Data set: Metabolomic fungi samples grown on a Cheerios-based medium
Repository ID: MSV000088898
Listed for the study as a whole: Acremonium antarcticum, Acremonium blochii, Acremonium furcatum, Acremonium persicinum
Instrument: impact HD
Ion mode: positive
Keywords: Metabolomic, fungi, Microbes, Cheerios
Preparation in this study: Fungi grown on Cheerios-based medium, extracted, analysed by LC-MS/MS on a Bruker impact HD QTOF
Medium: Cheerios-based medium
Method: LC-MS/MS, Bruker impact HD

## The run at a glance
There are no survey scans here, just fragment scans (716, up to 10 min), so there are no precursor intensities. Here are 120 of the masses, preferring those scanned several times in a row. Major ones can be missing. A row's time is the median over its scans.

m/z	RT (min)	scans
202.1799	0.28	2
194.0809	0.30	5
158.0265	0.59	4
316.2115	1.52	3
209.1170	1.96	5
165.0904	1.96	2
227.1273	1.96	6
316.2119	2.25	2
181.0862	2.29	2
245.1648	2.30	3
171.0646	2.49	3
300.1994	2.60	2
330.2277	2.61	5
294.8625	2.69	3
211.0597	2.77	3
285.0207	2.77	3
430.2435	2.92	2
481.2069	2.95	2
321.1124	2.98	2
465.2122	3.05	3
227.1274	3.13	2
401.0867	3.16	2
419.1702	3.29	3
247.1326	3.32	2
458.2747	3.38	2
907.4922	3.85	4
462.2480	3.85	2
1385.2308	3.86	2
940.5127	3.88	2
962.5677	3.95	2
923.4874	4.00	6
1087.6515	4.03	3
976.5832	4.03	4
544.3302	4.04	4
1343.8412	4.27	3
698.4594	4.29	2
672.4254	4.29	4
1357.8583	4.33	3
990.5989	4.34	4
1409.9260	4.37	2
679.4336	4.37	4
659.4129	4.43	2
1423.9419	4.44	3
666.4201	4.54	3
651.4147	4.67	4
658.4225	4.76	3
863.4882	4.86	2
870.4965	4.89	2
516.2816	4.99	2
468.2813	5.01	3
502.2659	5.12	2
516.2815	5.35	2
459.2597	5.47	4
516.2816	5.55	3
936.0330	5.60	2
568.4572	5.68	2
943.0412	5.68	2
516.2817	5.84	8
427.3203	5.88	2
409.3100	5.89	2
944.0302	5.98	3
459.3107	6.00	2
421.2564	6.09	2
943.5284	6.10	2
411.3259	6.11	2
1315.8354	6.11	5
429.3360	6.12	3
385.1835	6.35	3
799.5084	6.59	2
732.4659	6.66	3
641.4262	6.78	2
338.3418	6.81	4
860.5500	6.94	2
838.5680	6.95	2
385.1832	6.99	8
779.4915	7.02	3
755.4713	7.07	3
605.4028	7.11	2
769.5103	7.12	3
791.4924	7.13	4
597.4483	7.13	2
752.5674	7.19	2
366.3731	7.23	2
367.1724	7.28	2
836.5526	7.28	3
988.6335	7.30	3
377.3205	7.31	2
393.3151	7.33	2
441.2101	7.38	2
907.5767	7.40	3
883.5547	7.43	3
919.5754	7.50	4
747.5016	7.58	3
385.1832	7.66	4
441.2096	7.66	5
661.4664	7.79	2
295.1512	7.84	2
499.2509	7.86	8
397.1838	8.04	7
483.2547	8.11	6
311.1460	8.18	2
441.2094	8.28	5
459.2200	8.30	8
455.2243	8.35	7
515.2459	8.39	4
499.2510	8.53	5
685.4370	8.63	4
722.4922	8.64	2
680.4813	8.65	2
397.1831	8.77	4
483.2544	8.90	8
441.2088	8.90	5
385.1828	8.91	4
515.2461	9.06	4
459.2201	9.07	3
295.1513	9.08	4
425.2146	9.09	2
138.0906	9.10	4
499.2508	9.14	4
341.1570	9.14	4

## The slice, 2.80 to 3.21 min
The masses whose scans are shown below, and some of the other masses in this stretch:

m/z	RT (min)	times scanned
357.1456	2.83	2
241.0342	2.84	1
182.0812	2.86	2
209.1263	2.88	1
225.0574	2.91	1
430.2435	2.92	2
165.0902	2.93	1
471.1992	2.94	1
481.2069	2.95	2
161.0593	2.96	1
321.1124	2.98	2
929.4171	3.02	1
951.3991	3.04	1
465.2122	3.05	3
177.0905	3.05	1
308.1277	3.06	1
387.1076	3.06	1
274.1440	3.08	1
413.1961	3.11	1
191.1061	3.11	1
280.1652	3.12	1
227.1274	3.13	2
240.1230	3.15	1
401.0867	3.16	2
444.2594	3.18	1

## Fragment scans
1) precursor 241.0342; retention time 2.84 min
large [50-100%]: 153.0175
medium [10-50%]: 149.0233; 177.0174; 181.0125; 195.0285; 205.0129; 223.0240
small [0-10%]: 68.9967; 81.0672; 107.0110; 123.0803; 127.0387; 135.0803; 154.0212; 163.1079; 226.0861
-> Likely formula C10H8O7 ([M+H]+, ion C10H9O7+). Estimated probability 0.94.
Fragment ions: m/z 149.0233 C8H5O3+ loss of C2H4O4 | m/z 153.0175 C7H5O4+ loss of C3H4O3 | m/z 177.0174 C9H5O4+ loss of CH2O2 + H2O | m/z 181.0125 C8H5O5+ loss of C2H4O2 | m/z 195.0285 C9H7O5+ loss of CH2O2 | m/z 223.0240 C10H7O6+ loss of H2O
Possible structures for C10H8O7 [M+H]+ (probability): O=C1CC(O)(C(=O)O)Oc2cc(O)cc(O)c21 (in silico) (0.10) | other (0.90)

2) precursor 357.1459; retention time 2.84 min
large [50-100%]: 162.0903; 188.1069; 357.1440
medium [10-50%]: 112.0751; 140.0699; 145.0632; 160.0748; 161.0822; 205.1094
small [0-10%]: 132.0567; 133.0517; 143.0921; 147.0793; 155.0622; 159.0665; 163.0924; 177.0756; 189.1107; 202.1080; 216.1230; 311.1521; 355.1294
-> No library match. Ranked ion formulas (unconfirmed): C19H21N2O5+, score 0.29.

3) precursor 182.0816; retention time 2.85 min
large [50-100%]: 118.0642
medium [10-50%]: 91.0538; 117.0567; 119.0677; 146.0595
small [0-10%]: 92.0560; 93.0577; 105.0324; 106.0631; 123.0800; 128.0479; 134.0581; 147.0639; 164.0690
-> Likely formula C9H11NO3 ([M+H]+, ion C9H12NO3+). Estimated probability 0.99.
Fragment ions: m/z 91.0538 C7H7+ loss of C2H5NO3 | m/z 118.0642 C8H8N+ loss of CH2O2 + H2O | m/z 123.0800 C8H11O+ loss of CHNO2 | m/z 146.0595 C9H8NO+ loss of 2 H2O
Possible structures for C9H11NO3 [M+H]+ (probability): O=C(O)c1ccccc1NCCO (0.23) | other (0.77)

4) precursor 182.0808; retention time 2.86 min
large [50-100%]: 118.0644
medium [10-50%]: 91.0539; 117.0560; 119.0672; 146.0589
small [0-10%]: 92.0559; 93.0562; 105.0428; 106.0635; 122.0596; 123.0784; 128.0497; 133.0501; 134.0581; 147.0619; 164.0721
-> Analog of 4-Hydroxyphenyllactic acid (CC(O)(C(=O)O)c1ccc(O)cc1); mass difference -0.9840, +HN -O. Likely C9H11NO3, observed as [M+H]+. The formula is firmer than the structure.
Fragment ions: m/z 91.0539 C7H7+ loss of C2H5NO3 | m/z 106.0635 C7H8N+ loss of C2H4O3 | m/z 118.0644 C8H8N+ loss of CH2O2 + H2O | m/z 122.0596 C7H8NO+ loss of C2H4O2 | m/z 146.0589 C9H8NO+ loss of 2 H2O

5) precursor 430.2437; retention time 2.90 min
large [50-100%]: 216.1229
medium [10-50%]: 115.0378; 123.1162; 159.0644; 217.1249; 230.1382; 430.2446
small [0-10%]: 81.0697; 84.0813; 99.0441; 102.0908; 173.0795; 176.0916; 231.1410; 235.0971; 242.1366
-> [M+H]+ of C21H35NO8, probably COC(=O)CCC(=O)OCCN1C(C)(C)CC(OC(=O)CCC(=O)OC)CC1(C)C. Estimated probability 0.77. Likely class: Carboxylic acids and derivatives.
Fragment ions: m/z 99.0441 C5H7O2+ | m/z 102.0908 C5H12NO+ | m/z 115.0378 C5H7O3+ (piece *C(=O)CCC(=O)OC) | m/z 123.1162 C9H15+ | m/z 159.0644 C7H11O4+ (piece *CCOC(=O)CCC(=O)OC) | m/z 176.0916 C7H14NO4+ | m/z 216.1229 C10H18NO4+ | m/z 230.1382 C11H20NO4+ | m/z 242.1366 C12H20NO4+ | m/z 430.2446 precursor
Possible structures for C21H35NO8 [M+H]+ (probability): COC(=O)CCC(=O)OCCN1C(C)(C)CC(OC(=O)CCC(=O)OC)CC1(C)C (0.77) | other (0.23)

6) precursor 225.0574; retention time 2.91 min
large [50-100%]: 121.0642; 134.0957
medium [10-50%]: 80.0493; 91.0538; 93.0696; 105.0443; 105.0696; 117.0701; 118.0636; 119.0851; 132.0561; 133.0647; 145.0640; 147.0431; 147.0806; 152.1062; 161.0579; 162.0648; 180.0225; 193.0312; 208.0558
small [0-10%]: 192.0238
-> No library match. No formula scored well. Mass differences fit CH4O to 193.0312. By mass alone: 119.0851 C9H11+, 117.0701 C9H9+, 105.0696 C8H9+, 93.0696 C7H9+, 91.0538 C7H7+.

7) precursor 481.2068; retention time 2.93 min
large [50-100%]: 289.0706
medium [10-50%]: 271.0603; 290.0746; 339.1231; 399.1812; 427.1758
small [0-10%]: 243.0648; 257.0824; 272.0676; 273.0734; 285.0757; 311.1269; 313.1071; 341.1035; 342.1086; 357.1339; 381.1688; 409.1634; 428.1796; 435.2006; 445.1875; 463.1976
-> Likely metal adduct ion. Estimated probability 0.51.

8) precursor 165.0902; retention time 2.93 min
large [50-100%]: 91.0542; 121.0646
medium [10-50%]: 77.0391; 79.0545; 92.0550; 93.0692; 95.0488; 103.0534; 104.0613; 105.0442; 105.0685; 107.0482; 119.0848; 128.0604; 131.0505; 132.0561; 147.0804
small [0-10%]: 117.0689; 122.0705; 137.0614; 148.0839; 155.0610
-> The ion is C10H13O2+. Possibly formed in the source. Estimated probability 0.99.
Fragment ions: m/z 77.0391 C6H5+ loss of C4H8O2 | m/z 79.0545 C6H7+ loss of C4H6O2 | m/z 91.0542 C7H7+ loss of C3H6O2 | m/z 93.0692 C7H9+ loss of C3H4O2 | m/z 95.0488 C6H7O+ loss of C4H6O | m/z 103.0534 C8H7+ loss of C2H6O2 | m/z 105.0685 C8H9+ loss of C2H4O2 | m/z 107.0482 C7H7O+ loss of C3H6O | m/z 117.0689 C9H9+ loss of CH4O2 | m/z 119.0848 C9H11+ loss of CH2O2 | m/z 121.0646 C8H9O+ loss of C2H4O | m/z 147.0804 C10H11O+ loss of H2O

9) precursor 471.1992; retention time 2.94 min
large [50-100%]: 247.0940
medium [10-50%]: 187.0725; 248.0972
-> The ion is C24H32NaO8+. Estimated probability 0.97.
Fragment ions: m/z 187.0725 C10H12NaO2+

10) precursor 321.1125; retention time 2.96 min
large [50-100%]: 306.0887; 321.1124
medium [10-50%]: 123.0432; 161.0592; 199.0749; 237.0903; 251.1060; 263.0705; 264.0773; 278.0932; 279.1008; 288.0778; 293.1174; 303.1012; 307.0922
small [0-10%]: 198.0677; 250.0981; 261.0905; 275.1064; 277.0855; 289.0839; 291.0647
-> Likely formula C20H16O4 ([M+H]+, ion C20H17O4+). Estimated probability 0.78.
Fragment ions: m/z 161.0592 C10H9O2+ | m/z 199.0749 C13H11O2+ | m/z 237.0903 C16H13O2+ loss of C4H4O2 | m/z 251.1060 C17H15O2+ loss of C3H2O2 | m/z 261.0905 C18H13O2+ loss of C2H4O2 | m/z 263.0705 C17H11O3+ loss of C3H6O | m/z 275.1064 C19H15O2+ loss of CH2O2 | m/z 277.0855 C18H13O3+ loss of C2H4O | m/z 279.1008 C18H15O3+ loss of C2H2O | m/z 289.0839 C19H13O3+ loss of CH4O | m/z 291.0647 C18H11O4+ loss of C2H6 | m/z 293.1174 C19H17O3+ loss of CO | m/z 303.1012 C20H15O3+ loss of H2O | m/z 321.1124 precursor

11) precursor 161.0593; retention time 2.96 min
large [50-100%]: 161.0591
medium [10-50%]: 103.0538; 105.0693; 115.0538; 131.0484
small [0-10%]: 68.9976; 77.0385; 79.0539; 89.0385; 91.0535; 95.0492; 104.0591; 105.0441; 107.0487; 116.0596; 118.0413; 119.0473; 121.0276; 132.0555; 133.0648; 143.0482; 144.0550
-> The ion is C10H9O2+. Estimated probability 0.92.
Fragment ions: m/z 68.9976 C3HO2+ loss of C7H8 | m/z 77.0385 C6H5+ loss of C4H4O2 | m/z 79.0539 C6H7+ loss of C4H2O2 | m/z 89.0385 C7H5+ loss of C3H4O2 | m/z 91.0535 C7H7+ loss of C3H2O2 | m/z 95.0492 C6H7O+ loss of C4H2O | m/z 103.0538 C8H7+ loss of C2H2O2 | m/z 105.0693 C8H9+ loss of C2O2 | m/z 107.0487 C7H7O+ loss of C3H2O | m/z 115.0538 C9H7+ loss of CH2O2 | m/z 119.0473 C8H7O+ loss of C2H2O | m/z 121.0276 C7H5O2+ loss of C3H4 | m/z 131.0484 C9H7O+ loss of CH2O | m/z 133.0648 C9H9O+ loss of CO | m/z 143.0482 C10H7O+ loss of H2O | m/z 161.0591 precursor

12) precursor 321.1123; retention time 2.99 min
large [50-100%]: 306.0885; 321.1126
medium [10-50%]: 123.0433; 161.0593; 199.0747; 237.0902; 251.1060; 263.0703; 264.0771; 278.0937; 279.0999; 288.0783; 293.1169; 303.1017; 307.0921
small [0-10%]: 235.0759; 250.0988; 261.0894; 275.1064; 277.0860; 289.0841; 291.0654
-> The ion is C20H17O4+. Estimated probability 1.00.
Fragment ions: m/z 161.0593 C10H9O2+ | m/z 199.0747 C13H11O2+ | m/z 235.0759 C16H11O2+ loss of C4H6O2 | m/z 237.0902 C16H13O2+ loss of C4H4O2 | m/z 251.1060 C17H15O2+ loss of C3H2O2 | m/z 261.0894 C18H13O2+ loss of C2H4O2 | m/z 263.0703 C17H11O3+ loss of C3H6O | m/z 275.1064 C19H15O2+ loss of CH2O2 | m/z 277.0860 C18H13O3+ loss of C2H4O | m/z 279.0999 C18H15O3+ loss of C2H2O | m/z 289.0841 C19H13O3+ loss of CH4O | m/z 291.0654 C18H11O4+ loss of C2H6 | m/z 293.1169 C19H17O3+ loss of CO | m/z 303.1017 C20H15O3+ loss of H2O | m/z 321.1126 precursor

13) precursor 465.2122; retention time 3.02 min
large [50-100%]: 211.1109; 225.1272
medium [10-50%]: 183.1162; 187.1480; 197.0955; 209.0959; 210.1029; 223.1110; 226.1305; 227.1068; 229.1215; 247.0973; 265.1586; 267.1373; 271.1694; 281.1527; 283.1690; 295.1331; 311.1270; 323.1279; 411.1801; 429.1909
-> Ion formula probably C24H33O9+. Estimated probability 0.70.
Fragment ions: m/z 183.1162 C14H15+ | m/z 187.1480 C14H19+ | m/z 197.0955 C14H13O+ | m/z 209.0959 C15H13O+ | m/z 211.1109 C15H15O+ | m/z 223.1110 C16H15O+ | m/z 225.1272 C16H17O+ | m/z 227.1068 C15H15O2+ | m/z 229.1215 C15H17O2+ | m/z 247.0973 C14H15O4+ | m/z 265.1586 C19H21O+ | m/z 267.1373 C18H19O2+ | m/z 271.1694 C18H23O2+ | m/z 281.1527 C19H21O2+ | m/z 283.1690 C19H23O2+ | m/z 411.1801 C24H27O6+ loss of 3 H2O | m/z 429.1909 C24H29O7+ loss of 2 H2O

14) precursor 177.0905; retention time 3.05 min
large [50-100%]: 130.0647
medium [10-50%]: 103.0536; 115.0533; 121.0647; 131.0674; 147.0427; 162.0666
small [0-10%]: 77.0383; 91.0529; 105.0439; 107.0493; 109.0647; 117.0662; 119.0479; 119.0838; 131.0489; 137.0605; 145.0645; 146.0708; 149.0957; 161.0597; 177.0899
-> Ion formula probably C11H13O2+. Some main peaks are unassigned, so the spectrum may be mixed.

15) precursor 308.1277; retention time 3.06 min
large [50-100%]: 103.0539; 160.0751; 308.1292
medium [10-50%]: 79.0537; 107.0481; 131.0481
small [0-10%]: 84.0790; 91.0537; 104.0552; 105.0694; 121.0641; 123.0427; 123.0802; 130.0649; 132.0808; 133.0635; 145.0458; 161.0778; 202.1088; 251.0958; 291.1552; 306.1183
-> Ion formula probably C19H18NO3+. Estimated probability 0.55.
Fragment ions: m/z 79.0537 C6H7+ | m/z 91.0537 C7H7+ | m/z 103.0539 C8H7+ | m/z 105.0694 C8H9+ | m/z 107.0481 C7H7O+ | m/z 121.0641 C8H9O+ | m/z 123.0802 C8H11O+ | m/z 130.0649 C9H8N+ | m/z 131.0481 C9H7O+ | m/z 132.0808 C9H10N+ | m/z 133.0635 C9H9O+ | m/z 160.0751 C10H10NO+ | m/z 308.1292 precursor
Possible structures for C19H17NO3 [M+H]+ (probability): CN(C=Cc1ccccc1)C(=O)OC1=CC(O)c2ccccc21 (0.07) | Cc1ccc2c(c1)C(O)(CC(=O)C=Cc1ccccc1)C(=O)N2 (0.04) | other (0.89)

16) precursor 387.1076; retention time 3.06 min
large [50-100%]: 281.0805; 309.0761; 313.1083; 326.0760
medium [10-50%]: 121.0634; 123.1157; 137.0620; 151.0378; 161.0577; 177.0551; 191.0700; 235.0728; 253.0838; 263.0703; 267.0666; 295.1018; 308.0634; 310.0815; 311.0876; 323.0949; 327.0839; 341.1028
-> Likely formula C20H18O8 ([M+H]+, ion C20H19O8+). Estimated probability 0.82.
Fragment ions: m/z 121.0634 C8H9O+ | m/z 151.0378 C8H7O3+ | m/z 161.0577 C10H9O2+ | m/z 177.0551 C10H9O3+ | m/z 191.0700 C11H11O3+ | m/z 235.0728 C16H11O2+ | m/z 253.0838 C16H13O3+ | m/z 263.0703 C17H11O3+ | m/z 281.0805 C17H13O4+ | m/z 309.0761 C18H13O5+ loss of C2H6O3 | m/z 313.1083 C18H17O5+ loss of C2H2O3 | m/z 327.0839 C18H15O6+ loss of C2H4O2 | m/z 341.1028 C19H17O6+ loss of CH2O2
Possible structures for C20H18O8 [M+H]+ (probability): 8,5'-Diferulic acid, COc1cc(C=C(C(=O)O)c2cc(C=CC(=O)O)cc(OC)c2O)ccc1O (0.17) | COc1cc(C=C(C(=O)O)C(=Cc2ccc(O)c(OC)c2)C(=O)O)ccc1O (0.08) | COc1cc(C=C(C(=O)O)c2c(C=CC(=O)O)ccc(OC)c2O)ccc1O (0.08) | Terphenolide, COc1cc(-c2ccc(O)cc2)c(OC)c(O)c1C1=CC(=O)OC1CC(=O)O (0.04) | other (0.63)

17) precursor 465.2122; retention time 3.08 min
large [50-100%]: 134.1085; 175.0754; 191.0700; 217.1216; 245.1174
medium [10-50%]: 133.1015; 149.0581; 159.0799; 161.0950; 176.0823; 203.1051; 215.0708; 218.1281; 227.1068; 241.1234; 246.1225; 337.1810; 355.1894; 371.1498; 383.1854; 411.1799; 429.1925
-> Ion formula probably C24H33O9+. Estimated probability 0.53.
Fragment ions: m/z 133.1015 C10H13+ | m/z 149.0581 C9H9O2+ | m/z 159.0799 C11H11O+ | m/z 161.0950 C11H13O+ | m/z 175.0754 C11H11O2+ | m/z 191.0700 C11H11O3+ | m/z 203.1051 C13H15O2+ | m/z 215.0708 C13H11O3+ | m/z 217.1216 C14H17O2+ | m/z 227.1068 C15H15O2+ | m/z 245.1174 C15H17O3+ | m/z 337.1810 C22H25O3+ | m/z 355.1894 C22H27O4+ | m/z 371.1498 C21H23O6+ | m/z 383.1854 C23H27O5+ | m/z 411.1799 C24H27O6+ loss of 3 H2O

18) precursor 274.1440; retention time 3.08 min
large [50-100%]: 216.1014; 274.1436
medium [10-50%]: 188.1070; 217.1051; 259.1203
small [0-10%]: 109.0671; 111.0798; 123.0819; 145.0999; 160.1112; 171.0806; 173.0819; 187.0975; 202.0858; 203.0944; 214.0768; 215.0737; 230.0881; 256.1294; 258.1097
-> Likely formula C16H19NO3 ([M+H]+, ion C16H20NO3+). Estimated probability 0.85.
Fragment ions: m/z 171.0806 C12H11O+ | m/z 188.1070 C12H14NO+ loss of C4H6O2 | m/z 216.1014 C13H14NO2+ loss of C3H6O | m/z 258.1097 C15H16NO3+ loss of CH4 | m/z 274.1436 precursor

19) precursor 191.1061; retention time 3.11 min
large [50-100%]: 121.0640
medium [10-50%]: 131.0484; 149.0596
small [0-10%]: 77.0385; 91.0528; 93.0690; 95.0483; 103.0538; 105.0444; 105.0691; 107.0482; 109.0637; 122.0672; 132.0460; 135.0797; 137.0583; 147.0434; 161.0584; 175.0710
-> The ion is C12H15O2+. Estimated probability 0.99.
Fragment ions: m/z 77.0385 C6H5+ | m/z 91.0528 C7H7+ | m/z 103.0538 C8H7+ loss of C4H8O2 | m/z 105.0691 C8H9+ loss of C4H6O2 | m/z 121.0640 C8H9O+ loss of C4H6O | m/z 131.0484 C9H7O+ loss of C3H8O | m/z 137.0583 C8H9O2+ loss of C4H6 | m/z 147.0434 C9H7O2+ loss of C3H8 | m/z 149.0596 C9H9O2+ loss of C3H6 | m/z 161.0584 C10H9O2+ loss of C2H6

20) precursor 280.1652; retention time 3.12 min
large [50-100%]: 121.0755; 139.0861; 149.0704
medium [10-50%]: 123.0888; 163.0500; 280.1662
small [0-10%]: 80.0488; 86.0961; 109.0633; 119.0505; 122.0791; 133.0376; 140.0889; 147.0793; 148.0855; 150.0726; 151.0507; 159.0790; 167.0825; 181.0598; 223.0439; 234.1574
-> Likely formula C14H21N3O3 ([M+H]+, ion C14H22N3O3+). Estimated probability 0.98.
Fragment ions: m/z 80.0488 C5H6N+ | m/z 121.0755 C7H9N2+ | m/z 139.0861 C7H11N2O+ | m/z 149.0704 C8H9N2O+ | m/z 159.0790 C11H11O+ | m/z 163.0500 C8H7N2O2+ | m/z 234.1574 C13H20N3O+ loss of CH2O2 | m/z 280.1662 precursor
Possible structures for C14H21N3O3 [M+H]+ (probability): Cc1nc(C)c(C(=O)NC(CC(C)C)C(=O)O)nc1C (0.06) | CCC(C)C(NC(=O)c1nc(C)c(C)nc1C)C(=O)O (0.04) | other (0.90)

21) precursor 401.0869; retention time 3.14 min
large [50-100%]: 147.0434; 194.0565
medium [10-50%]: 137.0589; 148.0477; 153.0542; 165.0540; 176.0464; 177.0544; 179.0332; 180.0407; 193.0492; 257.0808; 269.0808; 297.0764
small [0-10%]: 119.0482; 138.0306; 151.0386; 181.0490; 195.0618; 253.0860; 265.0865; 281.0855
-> Ion formula probably C20H17O9+. A better scan would help confirm this. Estimated probability 0.65.
Fragment ions: m/z 119.0482 C8H7O+ | m/z 137.0589 C8H9O2+ | m/z 147.0434 C9H7O2+ | m/z 151.0386 C8H7O3+ | m/z 153.0542 C8H9O3+ | m/z 165.0540 C9H9O3+ | m/z 177.0544 C10H9O3+ | m/z 179.0332 C9H7O4+ | m/z 181.0490 C9H9O4+ | m/z 193.0492 C10H9O4+ | m/z 253.0860 C16H13O3+ | m/z 257.0808 C15H13O4+ | m/z 265.0865 C17H13O3+ | m/z 269.0808 C16H13O4+ | m/z 297.0764 C17H13O5+

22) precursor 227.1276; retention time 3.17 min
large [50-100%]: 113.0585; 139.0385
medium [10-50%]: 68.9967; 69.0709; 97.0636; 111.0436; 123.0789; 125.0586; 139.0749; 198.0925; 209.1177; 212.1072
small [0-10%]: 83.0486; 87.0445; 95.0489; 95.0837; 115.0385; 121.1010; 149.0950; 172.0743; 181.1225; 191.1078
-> Likely formula C12H18O4 ([M+H]+, ion C12H19O4+). Estimated probability 0.96.
Fragment ions: m/z 68.9967 C3HO2+ | m/z 69.0709 C5H9+ | m/z 83.0486 C5H7O+ | m/z 87.0445 C4H7O2+ | m/z 95.0489 C6H7O+ | m/z 97.0636 C6H9O+ | m/z 111.0436 C6H7O2+ | m/z 113.0585 C6H9O2+ | m/z 115.0385 C5H7O3+ | m/z 121.1010 C9H13+ | m/z 123.0789 C8H11O+ | m/z 125.0586 C7H9O2+ | m/z 139.0385 C7H7O3+ loss of C5H12O | m/z 139.0749 C8H11O2+ loss of C4H8O2 | m/z 149.0950 C10H13O+ loss of C2H6O3 | m/z 181.1225 C11H17O2+ loss of CH2O2 | m/z 209.1177 C12H17O3+ loss of H2O

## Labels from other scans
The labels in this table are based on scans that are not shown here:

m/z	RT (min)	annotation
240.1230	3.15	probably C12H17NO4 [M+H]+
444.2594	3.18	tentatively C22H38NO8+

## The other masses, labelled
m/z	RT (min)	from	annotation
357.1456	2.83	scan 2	not assigned
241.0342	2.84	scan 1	probably C10H8O7 [M+H]+
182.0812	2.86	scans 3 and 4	probably C9H11NO3 [M+H]+
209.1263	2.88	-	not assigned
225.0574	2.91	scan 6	not assigned
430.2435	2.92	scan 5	likely COC(=O)CCC(=O)OCCN1C(C)(C)CC(OC(=O)CCC(=O)OC)CC1(C)C, C21H35NO8 [M+H]+, usually a lab contaminant
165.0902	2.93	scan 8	C10H13O2+
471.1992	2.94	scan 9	C24H32NaO8+
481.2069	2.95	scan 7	probably a metal adduct ion
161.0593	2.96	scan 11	C10H9O2+
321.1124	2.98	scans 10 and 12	probably C20H16O4 [M+H]+
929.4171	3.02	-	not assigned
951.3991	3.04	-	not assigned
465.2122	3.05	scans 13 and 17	tentatively C24H33O9+
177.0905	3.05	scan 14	tentatively C11H13O2+ (the spectrum may be mixed)
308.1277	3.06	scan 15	tentatively C19H18NO3+
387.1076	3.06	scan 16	probably C20H18O8 [M+H]+
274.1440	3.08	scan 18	probably C16H19NO3 [M+H]+
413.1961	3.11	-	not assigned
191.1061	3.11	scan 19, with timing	probably [M+H-2H2O]+ of the molecule that gives 227.1274 (C12H18O4)
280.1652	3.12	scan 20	probably C14H21N3O3 [M+H]+
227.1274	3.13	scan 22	probably C12H18O4 [M+H]+
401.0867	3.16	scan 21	tentatively C20H17O9+

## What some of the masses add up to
- At 3.13 min, 2 masses probably come from one molecule, C12H18O4: 227.1274 [M+H]+ and 191.1061 [M+H-2H2O]+.